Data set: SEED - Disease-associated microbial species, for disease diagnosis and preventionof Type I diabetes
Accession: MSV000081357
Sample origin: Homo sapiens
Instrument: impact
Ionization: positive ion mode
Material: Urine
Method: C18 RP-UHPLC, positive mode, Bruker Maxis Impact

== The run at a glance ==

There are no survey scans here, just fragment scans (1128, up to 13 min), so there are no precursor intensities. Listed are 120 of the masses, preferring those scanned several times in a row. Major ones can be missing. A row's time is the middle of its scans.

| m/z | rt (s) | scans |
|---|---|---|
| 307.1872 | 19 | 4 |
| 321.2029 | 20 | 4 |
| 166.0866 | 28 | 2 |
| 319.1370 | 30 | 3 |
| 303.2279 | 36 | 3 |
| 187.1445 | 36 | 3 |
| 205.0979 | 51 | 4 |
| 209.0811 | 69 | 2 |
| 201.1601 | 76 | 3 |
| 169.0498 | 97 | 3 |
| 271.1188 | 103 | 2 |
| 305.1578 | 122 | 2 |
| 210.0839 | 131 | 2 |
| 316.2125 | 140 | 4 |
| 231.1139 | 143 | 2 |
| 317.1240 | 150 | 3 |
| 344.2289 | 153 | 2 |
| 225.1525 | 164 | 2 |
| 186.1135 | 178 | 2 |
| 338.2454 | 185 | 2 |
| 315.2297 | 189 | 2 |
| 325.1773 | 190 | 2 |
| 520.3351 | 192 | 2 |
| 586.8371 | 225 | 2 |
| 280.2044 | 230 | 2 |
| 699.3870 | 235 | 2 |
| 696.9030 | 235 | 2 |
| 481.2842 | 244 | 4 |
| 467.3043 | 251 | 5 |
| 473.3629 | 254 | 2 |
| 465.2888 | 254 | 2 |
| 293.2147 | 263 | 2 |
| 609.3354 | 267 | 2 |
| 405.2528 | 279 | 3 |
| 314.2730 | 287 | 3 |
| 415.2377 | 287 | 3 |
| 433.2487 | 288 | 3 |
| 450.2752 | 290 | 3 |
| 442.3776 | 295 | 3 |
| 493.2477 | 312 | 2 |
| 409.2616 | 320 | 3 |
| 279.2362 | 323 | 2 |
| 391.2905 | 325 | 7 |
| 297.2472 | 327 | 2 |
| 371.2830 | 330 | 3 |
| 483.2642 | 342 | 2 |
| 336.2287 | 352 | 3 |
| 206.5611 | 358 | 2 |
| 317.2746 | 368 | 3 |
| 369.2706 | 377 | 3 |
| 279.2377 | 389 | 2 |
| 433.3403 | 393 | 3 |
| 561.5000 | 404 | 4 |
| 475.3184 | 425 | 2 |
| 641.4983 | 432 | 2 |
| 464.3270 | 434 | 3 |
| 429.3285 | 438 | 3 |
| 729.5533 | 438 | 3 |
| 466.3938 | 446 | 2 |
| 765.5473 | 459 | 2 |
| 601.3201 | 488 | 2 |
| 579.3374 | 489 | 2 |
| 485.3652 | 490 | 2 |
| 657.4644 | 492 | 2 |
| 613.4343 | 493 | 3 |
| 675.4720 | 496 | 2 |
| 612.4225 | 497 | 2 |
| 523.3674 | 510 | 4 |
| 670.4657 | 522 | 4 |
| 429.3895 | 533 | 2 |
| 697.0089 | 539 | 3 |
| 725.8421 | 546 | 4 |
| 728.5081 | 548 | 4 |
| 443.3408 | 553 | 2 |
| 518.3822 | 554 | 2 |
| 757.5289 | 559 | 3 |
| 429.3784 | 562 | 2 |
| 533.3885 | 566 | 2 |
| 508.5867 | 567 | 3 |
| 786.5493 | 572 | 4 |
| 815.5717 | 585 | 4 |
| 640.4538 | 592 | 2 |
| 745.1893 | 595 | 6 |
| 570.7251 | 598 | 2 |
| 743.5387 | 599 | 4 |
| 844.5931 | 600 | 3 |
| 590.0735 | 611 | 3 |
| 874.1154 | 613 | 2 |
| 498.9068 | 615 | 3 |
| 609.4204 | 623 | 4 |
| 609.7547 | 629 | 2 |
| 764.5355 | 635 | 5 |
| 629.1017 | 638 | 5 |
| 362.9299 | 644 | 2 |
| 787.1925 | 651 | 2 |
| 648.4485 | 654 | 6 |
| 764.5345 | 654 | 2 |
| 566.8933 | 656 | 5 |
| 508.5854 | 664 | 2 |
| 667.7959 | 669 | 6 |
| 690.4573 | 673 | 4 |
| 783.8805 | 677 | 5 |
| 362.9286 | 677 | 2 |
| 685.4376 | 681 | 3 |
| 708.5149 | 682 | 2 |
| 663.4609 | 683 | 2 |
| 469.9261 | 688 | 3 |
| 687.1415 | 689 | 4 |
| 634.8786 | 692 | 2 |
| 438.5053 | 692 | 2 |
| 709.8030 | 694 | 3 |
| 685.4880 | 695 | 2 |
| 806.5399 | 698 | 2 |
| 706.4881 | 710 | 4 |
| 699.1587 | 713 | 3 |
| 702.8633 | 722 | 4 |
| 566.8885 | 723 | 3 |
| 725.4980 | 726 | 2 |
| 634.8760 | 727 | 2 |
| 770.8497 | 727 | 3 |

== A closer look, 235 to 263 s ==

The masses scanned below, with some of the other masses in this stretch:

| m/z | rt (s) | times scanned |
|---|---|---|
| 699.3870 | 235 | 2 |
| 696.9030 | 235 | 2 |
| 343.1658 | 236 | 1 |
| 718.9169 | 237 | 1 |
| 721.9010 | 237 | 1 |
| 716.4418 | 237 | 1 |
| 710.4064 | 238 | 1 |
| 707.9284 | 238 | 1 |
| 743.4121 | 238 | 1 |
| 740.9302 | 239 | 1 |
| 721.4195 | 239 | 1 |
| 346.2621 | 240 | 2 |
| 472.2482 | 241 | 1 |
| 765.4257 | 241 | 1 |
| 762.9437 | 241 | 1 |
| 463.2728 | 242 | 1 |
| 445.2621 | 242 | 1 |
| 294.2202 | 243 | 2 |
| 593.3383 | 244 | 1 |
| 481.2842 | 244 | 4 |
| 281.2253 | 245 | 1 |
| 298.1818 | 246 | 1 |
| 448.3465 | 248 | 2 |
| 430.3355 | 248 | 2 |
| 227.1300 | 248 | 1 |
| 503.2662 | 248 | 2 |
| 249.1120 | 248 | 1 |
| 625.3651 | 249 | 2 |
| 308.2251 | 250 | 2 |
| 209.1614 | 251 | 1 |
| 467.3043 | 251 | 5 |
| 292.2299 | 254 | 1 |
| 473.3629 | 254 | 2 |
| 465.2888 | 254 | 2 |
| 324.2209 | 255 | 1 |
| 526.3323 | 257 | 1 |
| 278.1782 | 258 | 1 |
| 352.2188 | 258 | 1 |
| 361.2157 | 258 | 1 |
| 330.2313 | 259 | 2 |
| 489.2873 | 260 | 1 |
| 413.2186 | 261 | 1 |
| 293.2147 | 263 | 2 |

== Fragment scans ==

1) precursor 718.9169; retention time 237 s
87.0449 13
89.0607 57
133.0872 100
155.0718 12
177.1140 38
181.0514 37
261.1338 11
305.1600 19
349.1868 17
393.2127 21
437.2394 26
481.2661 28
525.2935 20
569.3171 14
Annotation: Small ions: 133.0872 C6H13O3+, 89.0607 C4H9O2+, 87.0449 C4H7O2+. Possible markers: 133.0872 (polyethylene glycol unit), 89.0607 (polyethylene glycol unit).

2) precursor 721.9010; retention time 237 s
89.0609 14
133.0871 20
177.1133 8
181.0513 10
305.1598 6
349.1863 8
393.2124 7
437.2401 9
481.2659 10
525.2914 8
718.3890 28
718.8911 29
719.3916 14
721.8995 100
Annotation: Small ions: 133.0871 C6H13O3+, 89.0609 C4H9O2+. Possible markers: 133.0871 (polyethylene glycol unit), 89.0609 (polyethylene glycol unit).

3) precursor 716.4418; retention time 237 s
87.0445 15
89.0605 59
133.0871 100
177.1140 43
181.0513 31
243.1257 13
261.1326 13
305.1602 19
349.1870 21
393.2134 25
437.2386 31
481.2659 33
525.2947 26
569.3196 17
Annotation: Small ions: 133.0871 C6H13O3+, 89.0605 C4H9O2+, 87.0445 C4H7O2+. Possible markers: 133.0871 (polyethylene glycol unit), 89.0605 (polyethylene glycol unit).

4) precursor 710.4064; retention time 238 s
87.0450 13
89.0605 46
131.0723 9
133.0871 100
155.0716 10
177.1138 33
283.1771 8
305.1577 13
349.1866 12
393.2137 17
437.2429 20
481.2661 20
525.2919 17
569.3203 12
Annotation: Small ions: 155.0716 C8H11O3+, 133.0871 C6H13O3+, 89.0605 C4H9O2+, 87.0450 C4H7O2+. Possible markers: 133.0871 (polyethylene glycol unit), 89.0605 (polyethylene glycol unit).

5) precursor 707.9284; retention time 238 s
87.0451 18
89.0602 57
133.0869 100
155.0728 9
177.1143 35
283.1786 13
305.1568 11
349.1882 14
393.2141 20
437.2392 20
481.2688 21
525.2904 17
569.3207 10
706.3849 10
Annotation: Small ions: 133.0869 C6H13O3+, 89.0602 C4H9O2+, 87.0451 C4H7O2+. Possible markers: 133.0869 (polyethylene glycol unit), 89.0602 (polyethylene glycol unit).

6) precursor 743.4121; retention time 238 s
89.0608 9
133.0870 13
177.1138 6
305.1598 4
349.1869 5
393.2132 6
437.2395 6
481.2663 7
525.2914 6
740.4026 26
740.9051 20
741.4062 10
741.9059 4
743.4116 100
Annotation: Small ions: 133.0870 C6H13O3+, 89.0608 C4H9O2+. Possible markers: 133.0870 (polyethylene glycol unit), 89.0608 (polyethylene glycol unit).

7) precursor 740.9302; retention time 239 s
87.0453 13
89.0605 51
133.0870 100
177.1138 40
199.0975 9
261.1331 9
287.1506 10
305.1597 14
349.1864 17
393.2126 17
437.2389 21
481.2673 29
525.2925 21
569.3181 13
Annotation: Small ions: 133.0870 C6H13O3+, 89.0605 C4H9O2+, 87.0453 C4H7O2+. Possible markers: 133.0870 (polyethylene glycol unit), 89.0605 (polyethylene glycol unit).

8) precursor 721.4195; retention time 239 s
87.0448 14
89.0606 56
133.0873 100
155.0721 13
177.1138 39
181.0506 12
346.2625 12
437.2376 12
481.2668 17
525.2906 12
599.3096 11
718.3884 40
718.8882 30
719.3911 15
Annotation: Candidate ion formulas, none certain: C32H66O15P+, score 0.09. Small ions: 89.0606 C4H9O2+, 87.0448 C4H7O2+. Possible markers: 89.0606 (polyethylene glycol unit).

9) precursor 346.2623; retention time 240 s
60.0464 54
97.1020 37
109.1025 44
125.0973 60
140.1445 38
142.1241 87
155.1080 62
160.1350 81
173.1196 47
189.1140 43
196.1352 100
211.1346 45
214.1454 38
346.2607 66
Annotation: Small ions: 155.1080 C9H15O2+, 142.1241 C8H16NO+, 140.1445 C9H18N+, 125.0973 C8H13O+, 109.1025 C8H13+, 97.1020 C7H13+.

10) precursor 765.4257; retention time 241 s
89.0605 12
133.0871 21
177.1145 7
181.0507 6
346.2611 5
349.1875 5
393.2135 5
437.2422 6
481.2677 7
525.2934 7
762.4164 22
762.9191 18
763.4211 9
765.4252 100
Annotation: Small ions: 133.0871 C6H13O3+, 89.0605 C4H9O2+. Possible markers: 133.0871 (polyethylene glycol unit), 89.0605 (polyethylene glycol unit).

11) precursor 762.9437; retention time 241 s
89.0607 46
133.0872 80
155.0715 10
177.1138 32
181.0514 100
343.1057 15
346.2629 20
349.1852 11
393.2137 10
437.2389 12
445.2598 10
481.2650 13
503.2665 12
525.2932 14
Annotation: Small ions: 155.0715 C8H11O3+, 133.0872 C6H13O3+, 89.0607 C4H9O2+. Possible markers: 133.0872 (polyethylene glycol unit), 89.0607 (polyethylene glycol unit).

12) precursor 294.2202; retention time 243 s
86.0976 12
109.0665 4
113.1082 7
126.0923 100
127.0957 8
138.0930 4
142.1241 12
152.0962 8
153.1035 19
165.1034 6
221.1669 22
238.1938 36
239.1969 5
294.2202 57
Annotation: Small ions: 153.1035 C8H13N2O+, 142.1241 C8H16NO+, 126.0923 C7H12NO+, 113.1082 C6H13N2+, 86.0976 C5H12N+.

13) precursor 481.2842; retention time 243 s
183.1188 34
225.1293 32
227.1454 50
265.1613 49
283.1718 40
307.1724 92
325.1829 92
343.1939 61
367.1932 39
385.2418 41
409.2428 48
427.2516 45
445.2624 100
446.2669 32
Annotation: Best ion formula, uncertain: C26H41O8+. A better scan would help confirm this.

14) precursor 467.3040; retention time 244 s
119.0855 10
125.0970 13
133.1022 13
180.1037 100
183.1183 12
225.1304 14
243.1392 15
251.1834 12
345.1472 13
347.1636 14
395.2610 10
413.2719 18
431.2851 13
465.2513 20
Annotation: Mass differences fit 2 H2O to 431.2851, 3 H2O to 413.2719. Small ions: 133.1022 C10H13+, 125.0970 C8H13O+, 119.0855 C9H11+.

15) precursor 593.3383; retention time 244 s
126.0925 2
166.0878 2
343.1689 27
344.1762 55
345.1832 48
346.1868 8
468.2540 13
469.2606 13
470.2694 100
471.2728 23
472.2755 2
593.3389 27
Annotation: C33H45N4O6+; most likely C33H44N4O6 as [M+H]+. No structure assigned.
Structure candidates for C33H44N4O6 [M+H]+, most likely first:
- Urobilinogen, CCC1=C(C)C(Cc2[nH]c(Cc3[nH]c(CC4NC(=O)C(C)=C4CC)c(C)c3CCC(=O)O)c(CCC(=O)O)c2C)NC1=O: 49%
- CCC1=C(C)C(Cc2[nH]c(Cc3[nH]c(CC4NC(=O)C(CC)=C4C)c(C)c3CCC(=O)O)c(CCC(=O)O)c2C)NC1=O: 3%
- CCC=C(C)C(Cc1[nH]c(C=C2N=C(CC3NC(=O)C(C)=C3CC)C(C)=C2CCC(=O)O)c(CCC(=O)O)c1C)NC=O: 3%
- not listed: 45%
Peaks:
- 593.3389 C33H45N4O6+ precursor
- 469.2606 C28H37O6+ loss of C5H8N4
- 345.1832 C19H25N2O4+
- 344.1762 C22H22N3O+

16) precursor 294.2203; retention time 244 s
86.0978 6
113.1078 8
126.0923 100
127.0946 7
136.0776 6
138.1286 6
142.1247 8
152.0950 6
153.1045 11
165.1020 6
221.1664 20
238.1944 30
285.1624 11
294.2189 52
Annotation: Small ions: 138.1286 C9H16N+, 126.0923 C7H12NO+, 86.0978 C5H12N+.

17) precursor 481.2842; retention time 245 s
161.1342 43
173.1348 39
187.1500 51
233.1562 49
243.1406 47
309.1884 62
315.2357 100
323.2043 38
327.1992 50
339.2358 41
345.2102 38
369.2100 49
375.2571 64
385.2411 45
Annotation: Best ion formula, uncertain: C26H41O8+. A better scan would help confirm this.

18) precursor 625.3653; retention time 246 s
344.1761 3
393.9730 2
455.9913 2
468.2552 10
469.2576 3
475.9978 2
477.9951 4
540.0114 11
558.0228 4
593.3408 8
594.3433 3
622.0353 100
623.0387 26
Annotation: Best ion formula, uncertain: C34H49N4O7+. A better scan would help confirm this. Some main peaks are unassigned, so the spectrum may be mixed.

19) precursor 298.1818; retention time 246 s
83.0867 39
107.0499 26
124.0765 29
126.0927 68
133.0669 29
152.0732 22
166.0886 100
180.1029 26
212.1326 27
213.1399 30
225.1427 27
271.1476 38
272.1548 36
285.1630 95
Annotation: Small ions: 126.0927 C7H12NO+, 124.0765 C7H10NO+, 107.0499 C7H7O+, 83.0867 C6H11+.

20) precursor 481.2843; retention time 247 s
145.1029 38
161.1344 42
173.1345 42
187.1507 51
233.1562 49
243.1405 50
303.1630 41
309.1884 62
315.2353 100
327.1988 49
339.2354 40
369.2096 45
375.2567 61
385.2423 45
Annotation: Best ion formula, uncertain: C26H41O8+. A better scan would help confirm this.

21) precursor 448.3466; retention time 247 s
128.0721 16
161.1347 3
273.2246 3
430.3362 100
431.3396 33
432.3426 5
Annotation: Best ion formula, uncertain: C27H46NO4+. A better scan would help confirm this.

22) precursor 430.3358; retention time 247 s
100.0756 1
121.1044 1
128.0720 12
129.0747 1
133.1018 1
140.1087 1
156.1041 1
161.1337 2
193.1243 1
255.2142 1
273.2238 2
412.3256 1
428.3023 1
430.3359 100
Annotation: C27H44NO3+; most likely C27H43NO3 as [M+H]+. No structure assigned. A better scan would help confirm this.
Peaks:
- 430.3359 C27H44NO3+ precursor
- 273.2238 C19H29O+ loss of C8H15NO2
- 193.1243 C12H17O2+
- 161.1337 C12H17+
- 133.1018 C10H13+
- 128.0720 C6H10NO2+
- 100.0756 C5H10NO+

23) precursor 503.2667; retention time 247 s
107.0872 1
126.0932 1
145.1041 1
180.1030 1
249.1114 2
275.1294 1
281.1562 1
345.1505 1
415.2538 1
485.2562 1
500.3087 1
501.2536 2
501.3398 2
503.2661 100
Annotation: Mass differences fit H2O to 485.2562.

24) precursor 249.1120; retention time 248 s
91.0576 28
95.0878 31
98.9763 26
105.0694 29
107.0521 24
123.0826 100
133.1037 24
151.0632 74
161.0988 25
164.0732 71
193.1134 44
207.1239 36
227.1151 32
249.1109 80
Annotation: Best ion formula, uncertain: C12H18NaO4+. This ion alone may not settle the call. Some main peaks are unassigned, so the spectrum may be mixed.

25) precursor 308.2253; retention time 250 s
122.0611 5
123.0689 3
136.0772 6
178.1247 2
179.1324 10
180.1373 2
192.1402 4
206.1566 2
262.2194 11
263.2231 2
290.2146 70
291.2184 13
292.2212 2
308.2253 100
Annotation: Best ion formula, uncertain: C18H30NO3+. A better scan would help confirm this.

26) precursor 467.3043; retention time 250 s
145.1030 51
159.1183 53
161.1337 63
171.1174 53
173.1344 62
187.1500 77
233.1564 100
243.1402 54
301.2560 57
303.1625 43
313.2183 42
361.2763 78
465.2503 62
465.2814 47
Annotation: Best ion formula, uncertain: C26H43O7+. A better scan would help confirm this.

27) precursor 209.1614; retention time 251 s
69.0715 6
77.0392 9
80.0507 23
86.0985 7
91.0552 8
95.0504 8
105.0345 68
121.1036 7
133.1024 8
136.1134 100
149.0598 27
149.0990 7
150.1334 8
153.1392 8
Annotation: Unknown.

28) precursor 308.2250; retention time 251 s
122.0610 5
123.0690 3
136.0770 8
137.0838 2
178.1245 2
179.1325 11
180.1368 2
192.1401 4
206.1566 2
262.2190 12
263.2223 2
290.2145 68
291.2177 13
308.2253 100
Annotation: Best ion formula, uncertain: C18H30NO3+. A better scan would help confirm this.

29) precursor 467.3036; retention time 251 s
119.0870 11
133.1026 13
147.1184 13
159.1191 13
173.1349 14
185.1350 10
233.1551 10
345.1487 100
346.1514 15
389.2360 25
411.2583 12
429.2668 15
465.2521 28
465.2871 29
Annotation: Best ion formula, uncertain: C26H43O7+. A better scan would help confirm this. Some main peaks are unassigned, so the spectrum may be mixed.

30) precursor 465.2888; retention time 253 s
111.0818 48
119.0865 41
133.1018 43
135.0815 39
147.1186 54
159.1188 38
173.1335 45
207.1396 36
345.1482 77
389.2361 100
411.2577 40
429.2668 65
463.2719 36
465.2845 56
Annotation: Best ion formula, uncertain: C26H41O7+.
Peaks:
- 465.2845 C26H41O7+ precursor
- 429.2668 C26H37O5+ loss of 2 H2O
- 389.2361 C23H33O5+ loss of C3H8O2
- 207.1396 C13H19O2+
- 173.1335 C13H17+
- 135.0815 C9H11O+
- 133.1018 C10H13+
- 119.0865 C9H11+
- 111.0818 C7H11O+

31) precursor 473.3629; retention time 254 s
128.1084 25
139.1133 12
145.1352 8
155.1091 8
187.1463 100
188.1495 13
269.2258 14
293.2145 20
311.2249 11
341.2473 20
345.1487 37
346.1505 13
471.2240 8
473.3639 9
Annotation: Small ions: 139.1133 C9H15O+, 128.1084 C7H14NO+.

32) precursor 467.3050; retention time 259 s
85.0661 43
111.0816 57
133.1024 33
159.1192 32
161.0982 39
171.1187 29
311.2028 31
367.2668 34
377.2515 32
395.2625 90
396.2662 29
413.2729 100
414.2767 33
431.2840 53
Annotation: C26H43O7+; most likely C26H42O7 as [M+H]+. No structure assigned.
Peaks:
- 413.2729 C26H37O4+ loss of 3 H2O
- 367.2668 C25H35O2+
- 133.1024 C10H13+
- 111.0816 C7H11O+
- 85.0661 C5H9O+

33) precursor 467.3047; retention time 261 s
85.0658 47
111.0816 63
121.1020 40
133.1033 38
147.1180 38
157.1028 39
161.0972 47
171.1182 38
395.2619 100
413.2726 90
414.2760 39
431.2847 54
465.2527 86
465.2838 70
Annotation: Best ion formula, uncertain: C26H43O7+. A better scan would help confirm this.
Peaks:
- 413.2726 C26H37O4+ loss of 3 H2O
- 395.2619 C26H35O3+
- 171.1182 C13H15+
- 161.0972 C11H13O+
- 157.1028 C12H13+
- 147.1180 C11H15+
- 121.1020 C9H13+
- 111.0816 C7H11O+
- 85.0658 C5H9O+

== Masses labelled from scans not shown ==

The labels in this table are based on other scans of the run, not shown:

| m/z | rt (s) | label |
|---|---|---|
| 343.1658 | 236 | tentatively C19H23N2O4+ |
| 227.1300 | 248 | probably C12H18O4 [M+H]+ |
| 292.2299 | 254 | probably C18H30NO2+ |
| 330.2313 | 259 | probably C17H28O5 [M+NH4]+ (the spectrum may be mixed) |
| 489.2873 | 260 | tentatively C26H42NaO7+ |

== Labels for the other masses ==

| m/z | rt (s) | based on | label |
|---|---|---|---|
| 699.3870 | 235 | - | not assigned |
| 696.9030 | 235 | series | probably a PEG-type polymer or detergent, one of a series with steps of C2H4O |
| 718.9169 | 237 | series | probably a PEG-type polymer or detergent, one of a series with steps of C2H4O |
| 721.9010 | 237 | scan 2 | not assigned |
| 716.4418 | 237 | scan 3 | not assigned |
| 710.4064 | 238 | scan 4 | not assigned |
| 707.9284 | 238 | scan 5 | not assigned |
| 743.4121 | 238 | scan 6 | not assigned |
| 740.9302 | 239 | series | probably a PEG-type polymer or detergent, one of a series with steps of C2H4O |
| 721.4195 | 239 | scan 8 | not assigned |
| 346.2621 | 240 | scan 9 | not assigned |
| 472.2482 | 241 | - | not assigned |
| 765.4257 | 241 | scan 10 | not assigned |
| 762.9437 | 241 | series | probably a PEG-type polymer or detergent, one of a series with steps of C2H4O |
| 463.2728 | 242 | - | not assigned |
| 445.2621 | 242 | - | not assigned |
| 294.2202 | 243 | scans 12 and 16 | not assigned |
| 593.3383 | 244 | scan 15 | probably C33H44N4O6 [M+H]+ |
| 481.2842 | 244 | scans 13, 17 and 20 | tentatively C26H41O8+ |
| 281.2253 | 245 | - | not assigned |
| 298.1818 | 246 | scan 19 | not assigned |
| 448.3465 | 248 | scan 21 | tentatively C27H46NO4+ |
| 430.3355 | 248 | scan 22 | probably C27H43NO3 [M+H]+ |
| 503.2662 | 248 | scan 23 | not assigned |
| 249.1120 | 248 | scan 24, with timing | probably [M+Na]+ of the molecule that gives 227.1300 (C12H18O4) |
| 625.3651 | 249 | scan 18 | tentatively C34H49N4O7+ (the spectrum may be mixed) |
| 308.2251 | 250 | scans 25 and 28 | tentatively C18H30NO3+ |
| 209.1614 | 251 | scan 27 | not assigned |
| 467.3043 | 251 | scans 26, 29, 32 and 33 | probably C26H42O7 [M+H]+ |
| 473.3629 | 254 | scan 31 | not assigned |
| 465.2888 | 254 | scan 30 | tentatively C26H41O7+ |
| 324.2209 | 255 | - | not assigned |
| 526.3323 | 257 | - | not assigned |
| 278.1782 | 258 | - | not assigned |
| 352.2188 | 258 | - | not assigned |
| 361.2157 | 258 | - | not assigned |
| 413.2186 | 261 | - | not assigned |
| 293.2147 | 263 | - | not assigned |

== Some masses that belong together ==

- At 248 s, 2 masses probably come from one molecule, C12H18O4: 227.1300 [M+H]+ and 249.1120 [M+Na]+.